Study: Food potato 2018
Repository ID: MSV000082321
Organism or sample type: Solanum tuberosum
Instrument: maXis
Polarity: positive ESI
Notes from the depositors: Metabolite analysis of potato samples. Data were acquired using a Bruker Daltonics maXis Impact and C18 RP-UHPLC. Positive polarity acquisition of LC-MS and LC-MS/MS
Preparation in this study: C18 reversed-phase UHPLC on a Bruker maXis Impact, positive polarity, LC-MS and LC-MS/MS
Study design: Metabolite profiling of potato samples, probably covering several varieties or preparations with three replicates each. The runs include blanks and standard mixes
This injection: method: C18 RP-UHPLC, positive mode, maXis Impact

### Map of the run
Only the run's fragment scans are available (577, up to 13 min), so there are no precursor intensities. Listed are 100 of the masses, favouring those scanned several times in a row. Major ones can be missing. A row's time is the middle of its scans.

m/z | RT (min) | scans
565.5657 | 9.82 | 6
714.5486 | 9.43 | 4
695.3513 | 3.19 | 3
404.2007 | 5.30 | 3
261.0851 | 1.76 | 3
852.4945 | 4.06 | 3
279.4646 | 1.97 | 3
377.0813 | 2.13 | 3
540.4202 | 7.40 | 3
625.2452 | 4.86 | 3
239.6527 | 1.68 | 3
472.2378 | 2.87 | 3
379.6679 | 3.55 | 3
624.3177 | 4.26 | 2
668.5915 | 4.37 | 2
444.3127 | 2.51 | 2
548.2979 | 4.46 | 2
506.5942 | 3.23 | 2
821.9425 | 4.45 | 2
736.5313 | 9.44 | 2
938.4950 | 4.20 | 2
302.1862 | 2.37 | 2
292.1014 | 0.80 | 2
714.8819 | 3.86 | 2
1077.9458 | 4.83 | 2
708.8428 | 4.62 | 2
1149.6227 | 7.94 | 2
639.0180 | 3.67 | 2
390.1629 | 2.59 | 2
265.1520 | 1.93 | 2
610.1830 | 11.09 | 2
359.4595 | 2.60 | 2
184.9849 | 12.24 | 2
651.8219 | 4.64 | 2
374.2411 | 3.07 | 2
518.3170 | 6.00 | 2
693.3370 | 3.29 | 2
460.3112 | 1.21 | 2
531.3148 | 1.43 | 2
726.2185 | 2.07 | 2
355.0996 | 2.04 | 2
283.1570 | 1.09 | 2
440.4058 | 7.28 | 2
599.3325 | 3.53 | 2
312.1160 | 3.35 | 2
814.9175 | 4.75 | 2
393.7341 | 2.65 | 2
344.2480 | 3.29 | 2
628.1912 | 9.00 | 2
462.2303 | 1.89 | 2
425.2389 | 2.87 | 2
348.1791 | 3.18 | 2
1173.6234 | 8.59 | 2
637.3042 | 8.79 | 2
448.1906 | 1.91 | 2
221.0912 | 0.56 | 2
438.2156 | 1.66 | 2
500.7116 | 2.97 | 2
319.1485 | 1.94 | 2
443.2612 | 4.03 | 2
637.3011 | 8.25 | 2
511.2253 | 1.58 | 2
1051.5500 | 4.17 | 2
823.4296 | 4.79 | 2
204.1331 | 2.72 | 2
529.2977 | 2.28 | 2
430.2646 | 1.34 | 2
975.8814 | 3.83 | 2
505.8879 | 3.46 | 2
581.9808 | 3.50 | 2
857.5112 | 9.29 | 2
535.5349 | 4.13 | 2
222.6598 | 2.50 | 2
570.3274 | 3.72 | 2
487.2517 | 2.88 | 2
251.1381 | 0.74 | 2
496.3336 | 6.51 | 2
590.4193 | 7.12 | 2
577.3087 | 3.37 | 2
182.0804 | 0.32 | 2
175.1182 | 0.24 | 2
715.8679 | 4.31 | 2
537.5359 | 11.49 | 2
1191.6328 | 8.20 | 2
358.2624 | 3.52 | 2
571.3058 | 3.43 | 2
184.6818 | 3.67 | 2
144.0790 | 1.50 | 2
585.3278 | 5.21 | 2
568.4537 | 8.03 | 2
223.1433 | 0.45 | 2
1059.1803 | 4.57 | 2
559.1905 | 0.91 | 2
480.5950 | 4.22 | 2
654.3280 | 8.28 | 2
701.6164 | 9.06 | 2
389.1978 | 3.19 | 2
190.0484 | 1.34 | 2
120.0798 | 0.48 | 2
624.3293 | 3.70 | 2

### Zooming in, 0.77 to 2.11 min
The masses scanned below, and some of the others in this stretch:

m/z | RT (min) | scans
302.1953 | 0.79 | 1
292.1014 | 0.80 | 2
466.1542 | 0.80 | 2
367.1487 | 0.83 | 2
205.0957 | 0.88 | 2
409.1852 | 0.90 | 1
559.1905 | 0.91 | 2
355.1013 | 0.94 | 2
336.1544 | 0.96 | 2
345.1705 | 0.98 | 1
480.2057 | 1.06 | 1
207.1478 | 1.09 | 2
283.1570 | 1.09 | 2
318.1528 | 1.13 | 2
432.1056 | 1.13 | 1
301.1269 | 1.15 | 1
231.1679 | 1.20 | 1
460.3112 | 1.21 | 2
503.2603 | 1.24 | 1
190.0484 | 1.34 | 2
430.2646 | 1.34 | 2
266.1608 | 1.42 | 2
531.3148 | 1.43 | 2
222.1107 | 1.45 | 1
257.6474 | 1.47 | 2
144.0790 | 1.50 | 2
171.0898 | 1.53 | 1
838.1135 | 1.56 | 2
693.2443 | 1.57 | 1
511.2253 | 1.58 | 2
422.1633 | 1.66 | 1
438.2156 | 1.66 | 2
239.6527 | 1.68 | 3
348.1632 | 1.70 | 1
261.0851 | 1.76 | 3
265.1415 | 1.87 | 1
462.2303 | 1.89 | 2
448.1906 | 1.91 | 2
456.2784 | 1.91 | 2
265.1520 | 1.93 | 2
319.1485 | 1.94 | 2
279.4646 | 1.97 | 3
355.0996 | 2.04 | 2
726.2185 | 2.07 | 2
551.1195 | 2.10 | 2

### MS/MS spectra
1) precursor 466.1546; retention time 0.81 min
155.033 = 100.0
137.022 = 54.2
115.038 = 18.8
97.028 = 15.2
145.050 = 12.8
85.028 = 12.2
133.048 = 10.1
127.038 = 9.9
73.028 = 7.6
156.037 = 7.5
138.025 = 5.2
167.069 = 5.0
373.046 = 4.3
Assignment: C18H28NO13+; most likely C18H24O13 as [M+NH4]+. No structure assigned.
Annotated peaks: 73.028 C3H5O2+; 85.028 C4H5O2+; 97.028 C5H5O2+; 115.038 C5H7O3+; 127.038 C6H7O3+; 133.048 C5H9O4+; 137.022 C7H5O3+; 145.050 C6H9O4+; 155.033 C7H7O4+; 167.069 C9H11O3+

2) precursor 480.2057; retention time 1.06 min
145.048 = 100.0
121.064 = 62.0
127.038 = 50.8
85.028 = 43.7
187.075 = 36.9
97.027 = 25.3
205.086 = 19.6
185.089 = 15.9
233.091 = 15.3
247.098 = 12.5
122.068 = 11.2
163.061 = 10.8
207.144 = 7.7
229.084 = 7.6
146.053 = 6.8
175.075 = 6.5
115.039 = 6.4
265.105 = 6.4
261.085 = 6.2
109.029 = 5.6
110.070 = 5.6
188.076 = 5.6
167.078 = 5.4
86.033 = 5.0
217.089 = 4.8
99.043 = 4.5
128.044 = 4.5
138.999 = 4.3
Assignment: C20H34NO12+; most likely C20H30O12 as [M+NH4]+. No structure assigned.
Annotated peaks: 85.028 C4H5O2+; 97.027 C5H5O2+; 99.043 C5H7O2+; 109.029 C6H5O2+; 115.039 C5H7O3+; 121.064 C8H9O+; 127.038 C6H7O3+; 145.048 C6H9O4+; 175.075 C11H11O2+; 187.075 C12H11O2+; 229.084 C14H13O3+

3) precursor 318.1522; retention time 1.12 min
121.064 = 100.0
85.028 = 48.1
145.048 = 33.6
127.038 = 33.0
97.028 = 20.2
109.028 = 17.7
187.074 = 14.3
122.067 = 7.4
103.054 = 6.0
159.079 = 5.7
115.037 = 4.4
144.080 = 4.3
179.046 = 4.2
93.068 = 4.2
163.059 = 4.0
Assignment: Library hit: Salidroside; C14H20O7; [M+NH4]+; O(CCc1ccc(O)cc1)C1OC(CO)C(O)C(O)C1O. Could also be 2-[4-(2-hydroxyethyl)phenoxy]-6-(hydroxymethyl)oxane-3,4,5-triol (OCCc1ccc(OC2OC(CO)C(O)C(O)C2O)cc1). Compound class: Organic oxygen compounds / Organooxygen compounds.
Annotated peaks: 85.028 C4H5O2+; 97.028 C5H5O2+; 109.028 C6H5O2+; 115.037 C5H7O3+; 121.064 C8H9O+; 127.038 C6H7O3+; 145.048 C6H9O4+; 159.079 C11H11O+; 163.059 C6H11O5+; 187.074 C12H11O2+

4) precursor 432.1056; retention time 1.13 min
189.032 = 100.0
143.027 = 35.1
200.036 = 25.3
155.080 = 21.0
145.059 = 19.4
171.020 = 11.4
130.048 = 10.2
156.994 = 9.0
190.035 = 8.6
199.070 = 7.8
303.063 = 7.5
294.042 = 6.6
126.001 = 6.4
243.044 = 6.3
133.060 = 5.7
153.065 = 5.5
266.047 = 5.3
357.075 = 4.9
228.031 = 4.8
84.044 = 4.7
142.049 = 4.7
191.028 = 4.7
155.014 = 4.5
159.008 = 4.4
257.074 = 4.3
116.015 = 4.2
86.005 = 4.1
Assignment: C16H22N3O9S+; most likely C16H21N3O9S as [M+H]+. No structure assigned. Likely class: Carboxylic acids and derivatives.
Annotated peaks: 84.044 C4H6NO+; 86.005 C3H4NS+; 116.015 C4H6NOS+; 130.048 C5H8NO3+; 133.060 C4H9N2O3+; 142.049 C6H8NO3+; 143.027 C5H7N2OS+; 145.059 C5H9N2O3+; 153.065 C7H9N2O2+; 155.014 C7H7O2S+; 155.080 C7H11N2O2+; 156.994 C6H5O3S+; 191.028 C5H7N2O6+; 199.070 C8H11N2O4+; 294.042 C13H12NO5S+; 303.063 C11H15N2O6S+; 357.075 C14H17N2O7S+

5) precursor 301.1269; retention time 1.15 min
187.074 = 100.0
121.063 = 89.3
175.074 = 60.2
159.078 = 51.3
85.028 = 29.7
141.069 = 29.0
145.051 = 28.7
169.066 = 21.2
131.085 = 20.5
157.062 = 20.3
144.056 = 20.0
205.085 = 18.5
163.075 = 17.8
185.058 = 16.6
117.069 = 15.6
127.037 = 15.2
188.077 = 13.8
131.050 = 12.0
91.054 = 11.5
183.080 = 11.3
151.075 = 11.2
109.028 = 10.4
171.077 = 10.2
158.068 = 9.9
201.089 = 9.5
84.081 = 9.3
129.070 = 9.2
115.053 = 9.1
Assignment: Elutes with scan 3, and the two masses fit one molecule, C14H20O7, as [M+NH4]+ there and [M+H]+ here. [M+H]+ of C14H20O7; probably Salidroside, OCC1OC(OCCc2ccc(O)cc2)C(O)C(O)C1O or a near isomer.
Ranked candidates for C14H20O7 [M+H]+: 0.32 Salidroside, OCC1OC(OCCc2ccc(O)cc2)C(O)C(O)C1O; 0.05 OCC1OC(OCCc2cccc(O)c2)C(O)C(O)C1O; 0.04 OCC1OCC(O)(OCCc2ccc(O)cc2)C(O)C1O; 0.03 OCC1OC(O)C(OCCc2ccc(O)cc2)C(O)C1O; 0.56 other
Annotated peaks: 85.028 C4H5O2+; 91.054 C7H7+; 109.028 C6H5O2+; 115.053 C9H7+; 117.069 C9H9+; 121.063 C8H9O+; 127.037 C6H7O3+; 129.070 C10H9+; 131.085 C10H11+; 141.069 C11H9+; 151.075 C9H11O2+; 157.062 C11H9O+; 159.078 C11H11O+; 163.075 C10H11O2+; 175.074 C11H11O2+; 183.080 C13H11O+; 185.058 C12H9O2+; 187.074 C12H11O2+; 201.089 C13H13O2+; 205.085 C12H13O3+

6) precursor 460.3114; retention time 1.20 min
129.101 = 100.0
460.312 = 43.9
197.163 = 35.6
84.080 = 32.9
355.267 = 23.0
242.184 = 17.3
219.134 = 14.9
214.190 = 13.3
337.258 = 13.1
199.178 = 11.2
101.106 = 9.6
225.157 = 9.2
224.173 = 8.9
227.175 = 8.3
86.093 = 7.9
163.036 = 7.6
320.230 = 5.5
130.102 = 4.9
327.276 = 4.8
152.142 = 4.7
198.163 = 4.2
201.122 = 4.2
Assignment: C21H42N5O6+; most likely C21H41N5O6 as [M+H]+. No structure assigned. Likely class: Polypeptides.
Annotated peaks: 84.080 C5H10N+; 101.106 C5H13N2+; 152.142 C10H18N+; 163.036 C9H7O3+; 197.163 C11H21N2O+; 199.178 C11H23N2O+; 201.122 C9H17N2O3+; 214.190 C11H24N3O+; 224.173 C12H22N3O+; 225.157 C12H21N2O2+; 242.184 C12H24N3O2+; 320.230 C18H30N3O2+; 355.267 C18H35N4O3+; 460.312 precursor

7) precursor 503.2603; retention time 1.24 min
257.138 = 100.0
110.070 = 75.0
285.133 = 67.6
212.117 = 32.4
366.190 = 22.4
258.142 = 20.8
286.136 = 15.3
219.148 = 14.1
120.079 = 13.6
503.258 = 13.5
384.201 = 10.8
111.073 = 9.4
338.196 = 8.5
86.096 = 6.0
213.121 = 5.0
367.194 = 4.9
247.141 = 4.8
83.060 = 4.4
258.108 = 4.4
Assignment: C24H35N6O6+; most likely C24H34N6O6 as [M+H]+. No structure assigned. Likely class: Polypeptides.
Ranked candidates for C24H34N6O6 [M+H]+: 0.15 CC(C)C(NC(=O)C(Cc1ccccc1)NC(=O)C(N)Cc1cnc[nH]1)C(=O)NC(C(=O)O)C(C)O (in silico); 0.85 other
Annotated peaks: 83.060 C4H7N2+; 86.096 C5H12N+; 110.070 C5H8N3+; 212.117 C13H14N3+; 219.148 C13H19N2O+; 247.141 C14H19N2O2+; 384.201 C20H26N5O3+; 503.258 precursor

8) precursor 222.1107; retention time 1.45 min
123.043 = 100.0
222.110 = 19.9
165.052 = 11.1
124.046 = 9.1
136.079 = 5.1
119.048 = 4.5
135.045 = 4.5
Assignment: Composition C12H16NO3+; not identified further. Possibly formed in the source.
Annotated peaks: 119.048 C8H7O+; 123.043 C7H7O2+; 165.052 C9H9O3+; 222.110 precursor

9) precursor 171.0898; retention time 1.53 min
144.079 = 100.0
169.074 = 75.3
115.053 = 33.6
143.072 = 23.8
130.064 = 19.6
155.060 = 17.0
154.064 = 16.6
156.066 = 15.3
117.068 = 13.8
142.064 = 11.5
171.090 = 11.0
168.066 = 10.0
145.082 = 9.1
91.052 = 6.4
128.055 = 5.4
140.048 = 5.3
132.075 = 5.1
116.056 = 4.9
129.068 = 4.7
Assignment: C11H11N2+; most likely C11H10N2 as [M+H]+. No structure assigned.
Ranked candidates for C11H10N2 [M+H]+: 0.06 2,5-dihydro-1H-pyrido[4,3-b]indole, C1=Cc2[nH]c3ccccc3c2CN1; 0.05 3,9-dihydro-2H-pyrido[3,4-b]indole, C1=c2[nH]c3ccccc3c2=CCN1; 0.89 other
Annotated peaks: 91.052 C7H7+; 115.053 C9H7+; 117.068 C9H9+; 129.068 C10H9+; 130.064 C9H8N+; 140.048 C10H6N+; 142.064 C10H8N+; 144.079 C10H10N+; 154.064 C11H8N+; 155.060 C10H7N2+; 171.090 precursor

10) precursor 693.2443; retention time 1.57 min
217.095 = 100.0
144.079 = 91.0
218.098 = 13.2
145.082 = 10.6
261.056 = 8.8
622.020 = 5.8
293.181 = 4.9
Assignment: Not annotated.

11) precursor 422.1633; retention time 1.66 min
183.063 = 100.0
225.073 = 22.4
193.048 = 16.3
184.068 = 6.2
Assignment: C17H28NO11+; most likely C17H24O11 as [M+NH4]+. No structure assigned. Likely class: Organooxygen compounds.
Annotated peaks: 183.063 C9H11O4+; 193.048 C10H9O4+; 225.073 C11H13O5+

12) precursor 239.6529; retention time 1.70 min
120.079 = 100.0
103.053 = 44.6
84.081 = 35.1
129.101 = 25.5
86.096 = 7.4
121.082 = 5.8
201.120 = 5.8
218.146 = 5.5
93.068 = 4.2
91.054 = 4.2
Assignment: No confident match or formula.

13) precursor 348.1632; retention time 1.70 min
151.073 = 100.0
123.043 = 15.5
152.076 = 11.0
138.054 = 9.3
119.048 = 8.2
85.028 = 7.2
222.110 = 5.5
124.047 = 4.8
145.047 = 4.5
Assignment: C15H26NO8+; most likely C15H22O8 as [M+NH4]+. No structure assigned.
Annotated peaks: 85.028 C4H5O2+; 119.048 C8H7O+; 123.043 C7H7O2+; 145.047 C6H9O4+; 151.073 C9H11O2+; 222.110 C12H16NO3+

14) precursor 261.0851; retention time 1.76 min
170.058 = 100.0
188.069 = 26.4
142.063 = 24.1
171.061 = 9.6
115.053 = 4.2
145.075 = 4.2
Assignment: [M+H]+ of C13H12N2O4; best candidate, uncertain: O=C(O)C1Cc2c([nH]c3ccccc23)C(C(=O)O)N1.
Ranked candidates for C13H12N2O4 [M+H]+: 0.59 O=C(O)C1Cc2c([nH]c3ccccc23)C(C(=O)O)N1; 0.41 other
Annotated peaks: 115.053 C9H7+; 142.063 C10H8N+; 145.075 C9H9N2+; 170.058 C11H8NO+; 188.069 C11H10NO2+

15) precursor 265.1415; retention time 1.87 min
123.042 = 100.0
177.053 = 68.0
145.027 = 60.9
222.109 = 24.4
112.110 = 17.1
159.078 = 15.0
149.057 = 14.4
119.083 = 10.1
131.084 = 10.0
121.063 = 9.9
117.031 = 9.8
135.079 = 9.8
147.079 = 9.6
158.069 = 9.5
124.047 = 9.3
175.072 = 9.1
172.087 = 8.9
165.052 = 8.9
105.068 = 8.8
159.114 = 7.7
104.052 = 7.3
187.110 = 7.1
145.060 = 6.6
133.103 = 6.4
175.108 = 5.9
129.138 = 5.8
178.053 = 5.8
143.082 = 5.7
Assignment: Best ion formula, uncertain: C15H21O4+.
Annotated peaks: 105.068 C8H9+; 117.031 C8H5O+; 119.083 C9H11+; 121.063 C8H9O+; 123.042 C7H7O2+; 131.084 C10H11+; 135.079 C9H11O+; 145.027 C9H5O2+; 147.079 C10H11O+; 149.057 C9H9O2+; 159.078 C11H11O+; 159.114 C12H15+; 165.052 C9H9O3+; 175.072 C11H11O2+; 177.053 C10H9O3+; 187.110 C13H15O+

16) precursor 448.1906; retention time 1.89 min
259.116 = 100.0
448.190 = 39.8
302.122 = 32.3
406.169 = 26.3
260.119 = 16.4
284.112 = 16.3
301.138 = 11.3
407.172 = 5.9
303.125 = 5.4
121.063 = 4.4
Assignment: [M+H]+ of C19H25N7O6; best candidate, uncertain: NC1=NC2NCC(CNc3ccc(C(=O)NC(CCC(=O)O)C(=O)O)cc3)NC2C(=O)N1. Likely class: Carboxylic acids and derivatives.
Ranked candidates for C19H25N7O6 [M+H]+: 0.58 NC1=NC2NCC(CNc3ccc(C(=O)NC(CCC(=O)O)C(=O)O)cc3)NC2C(=O)N1; 0.42 other
Annotated peaks: 121.063 C8H9O+; 302.122 C14H16N5O3+; 406.169 C18H24N5O6+; 448.190 precursor

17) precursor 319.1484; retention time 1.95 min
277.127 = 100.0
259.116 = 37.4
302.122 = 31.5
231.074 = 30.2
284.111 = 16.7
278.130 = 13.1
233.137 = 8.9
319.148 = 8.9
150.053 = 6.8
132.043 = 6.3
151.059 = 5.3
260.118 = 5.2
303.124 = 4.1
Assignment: Best ion formula, uncertain: C14H19N6O3+. This scan alone may not settle the call.
Annotated peaks: 132.043 C8H6NO+; 150.053 C8H8NO2+; 151.059 C6H7N4O+; 231.074 C12H11N2O3+; 233.137 C12H17N4O+; 259.116 C13H15N4O2+; 277.127 C13H17N4O3+; 284.111 C14H14N5O2+; 302.122 C14H16N5O3+; 319.148 precursor

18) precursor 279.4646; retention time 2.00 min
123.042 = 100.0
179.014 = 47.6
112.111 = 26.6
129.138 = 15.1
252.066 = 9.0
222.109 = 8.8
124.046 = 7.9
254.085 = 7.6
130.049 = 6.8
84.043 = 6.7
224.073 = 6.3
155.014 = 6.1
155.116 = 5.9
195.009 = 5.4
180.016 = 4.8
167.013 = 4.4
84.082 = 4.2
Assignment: No annotation.

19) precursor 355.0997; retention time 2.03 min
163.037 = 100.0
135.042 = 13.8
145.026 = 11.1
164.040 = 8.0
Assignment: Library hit: Chlorogenic Acid; C16H18O9; [M+H]+; O(C(=O)C=Cc1ccc(O)c(O)c1)C1CC(O)(C(=O)O)CC(O)C1O. Ambiguous: Cryptochlorogenic acid (O=C(C=Cc1ccc(O)c(O)c1)OC1C(O)CC(O)(C(=O)O)CC1O) fits too. Compound class: Organic oxygen compounds / Organooxygen compounds.
Annotated peaks: 135.042 C8H7O2+; 145.026 C9H5O2+; 163.037 C9H7O3+

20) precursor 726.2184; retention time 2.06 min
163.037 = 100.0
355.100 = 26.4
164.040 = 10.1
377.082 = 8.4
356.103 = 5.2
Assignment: Comes out with scan 19, and together they fit one molecule, C16H18O9, as [M+H]+ there and [2M+NH4]+ here. Tentatively Chlorogenic Acid, O=C(C=Cc1ccc(O)c(O)c1)OC1CC(O)(C(=O)O)CC(O)C1O or a related isomer (C16H18O9, [2M+NH4]+). This ion alone may not settle the call.
Annotated peaks: 163.037 C9H7O3+; 355.100 C16H19O9+; 377.082 C18H17O9+

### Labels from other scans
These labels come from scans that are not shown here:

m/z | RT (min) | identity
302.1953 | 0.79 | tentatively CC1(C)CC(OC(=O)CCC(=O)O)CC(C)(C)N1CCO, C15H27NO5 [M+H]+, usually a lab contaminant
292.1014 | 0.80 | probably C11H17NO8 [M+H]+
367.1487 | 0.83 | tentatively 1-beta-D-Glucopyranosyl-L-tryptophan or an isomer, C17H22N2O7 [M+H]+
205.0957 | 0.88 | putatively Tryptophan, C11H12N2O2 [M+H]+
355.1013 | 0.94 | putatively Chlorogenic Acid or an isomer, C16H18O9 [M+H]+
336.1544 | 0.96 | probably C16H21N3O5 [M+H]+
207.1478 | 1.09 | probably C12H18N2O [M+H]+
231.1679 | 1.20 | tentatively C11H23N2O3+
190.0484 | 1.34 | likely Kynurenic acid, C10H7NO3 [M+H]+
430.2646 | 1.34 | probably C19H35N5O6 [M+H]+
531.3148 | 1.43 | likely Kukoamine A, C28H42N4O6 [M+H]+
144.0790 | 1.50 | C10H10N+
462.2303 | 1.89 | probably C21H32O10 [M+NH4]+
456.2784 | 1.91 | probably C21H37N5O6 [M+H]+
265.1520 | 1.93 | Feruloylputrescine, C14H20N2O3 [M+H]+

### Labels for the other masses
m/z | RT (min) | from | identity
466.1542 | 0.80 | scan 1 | probably C18H24O13 [M+NH4]+
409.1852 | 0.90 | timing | probably [2M+H]+ of the molecule that gives 205.0957 (putatively Tryptophan)
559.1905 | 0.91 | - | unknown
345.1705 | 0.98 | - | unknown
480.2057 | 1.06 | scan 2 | probably C20H30O12 [M+NH4]+
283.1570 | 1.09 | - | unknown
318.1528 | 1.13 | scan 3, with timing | probably [M+NH4]+ of the molecule that gives 301.1269 (likely Salidroside or an isomer)
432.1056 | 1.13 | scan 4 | probably C16H21N3O9S [M+H]+
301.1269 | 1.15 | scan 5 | likely Salidroside or an isomer, C14H20O7 [M+H]+
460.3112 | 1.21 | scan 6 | probably C21H41N5O6 [M+H]+
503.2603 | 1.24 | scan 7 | probably C24H34N6O6 [M+H]+
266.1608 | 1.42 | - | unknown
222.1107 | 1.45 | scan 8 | C12H16NO3+
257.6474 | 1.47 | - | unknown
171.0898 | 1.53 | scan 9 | probably C11H10N2 [M+H]+
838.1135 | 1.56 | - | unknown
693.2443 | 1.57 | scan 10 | unknown
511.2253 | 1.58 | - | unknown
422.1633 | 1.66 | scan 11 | probably C17H24O11 [M+NH4]+
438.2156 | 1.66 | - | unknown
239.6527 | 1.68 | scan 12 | unknown
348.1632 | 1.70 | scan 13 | probably C15H22O8 [M+NH4]+
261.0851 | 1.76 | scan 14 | tentatively O=C(O)C1Cc2c([nH]c3ccccc23)C(C(=O)O)N1, C13H12N2O4 [M+H]+
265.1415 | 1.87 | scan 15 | tentatively C15H21O4+
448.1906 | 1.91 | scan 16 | tentatively NC1=NC2NCC(CNc3ccc(C(=O)NC(CCC(=O)O)C(=O)O)cc3)NC2C(=O)N1, C19H25N7O6 [M+H]+
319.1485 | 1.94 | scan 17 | tentatively C14H19N6O3+
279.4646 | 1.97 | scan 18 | unknown
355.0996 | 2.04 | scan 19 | putatively Chlorogenic Acid or an isomer, C16H18O9 [M+H]+
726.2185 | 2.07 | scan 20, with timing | probably [2M+NH4]+ of the molecule that gives 355.0996 (putatively Chlorogenic Acid or an isomer)
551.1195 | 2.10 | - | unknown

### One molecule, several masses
- At 0.88 min, 2 masses probably come from one molecule, putatively Tryptophan (C11H12N2O2): 205.0957 [M+H]+ and 409.1852 [2M+H]+.
- At 1.15 min, 2 masses probably come from one molecule, likely Salidroside or an isomer (C14H20O7): 301.1269 [M+H]+ and 318.1528 [M+NH4]+.
- At 2.04 min, 2 masses probably come from one molecule, putatively Chlorogenic Acid or an isomer (C16H18O9): 355.0996 [M+H]+ and 726.2185 [2M+NH4]+.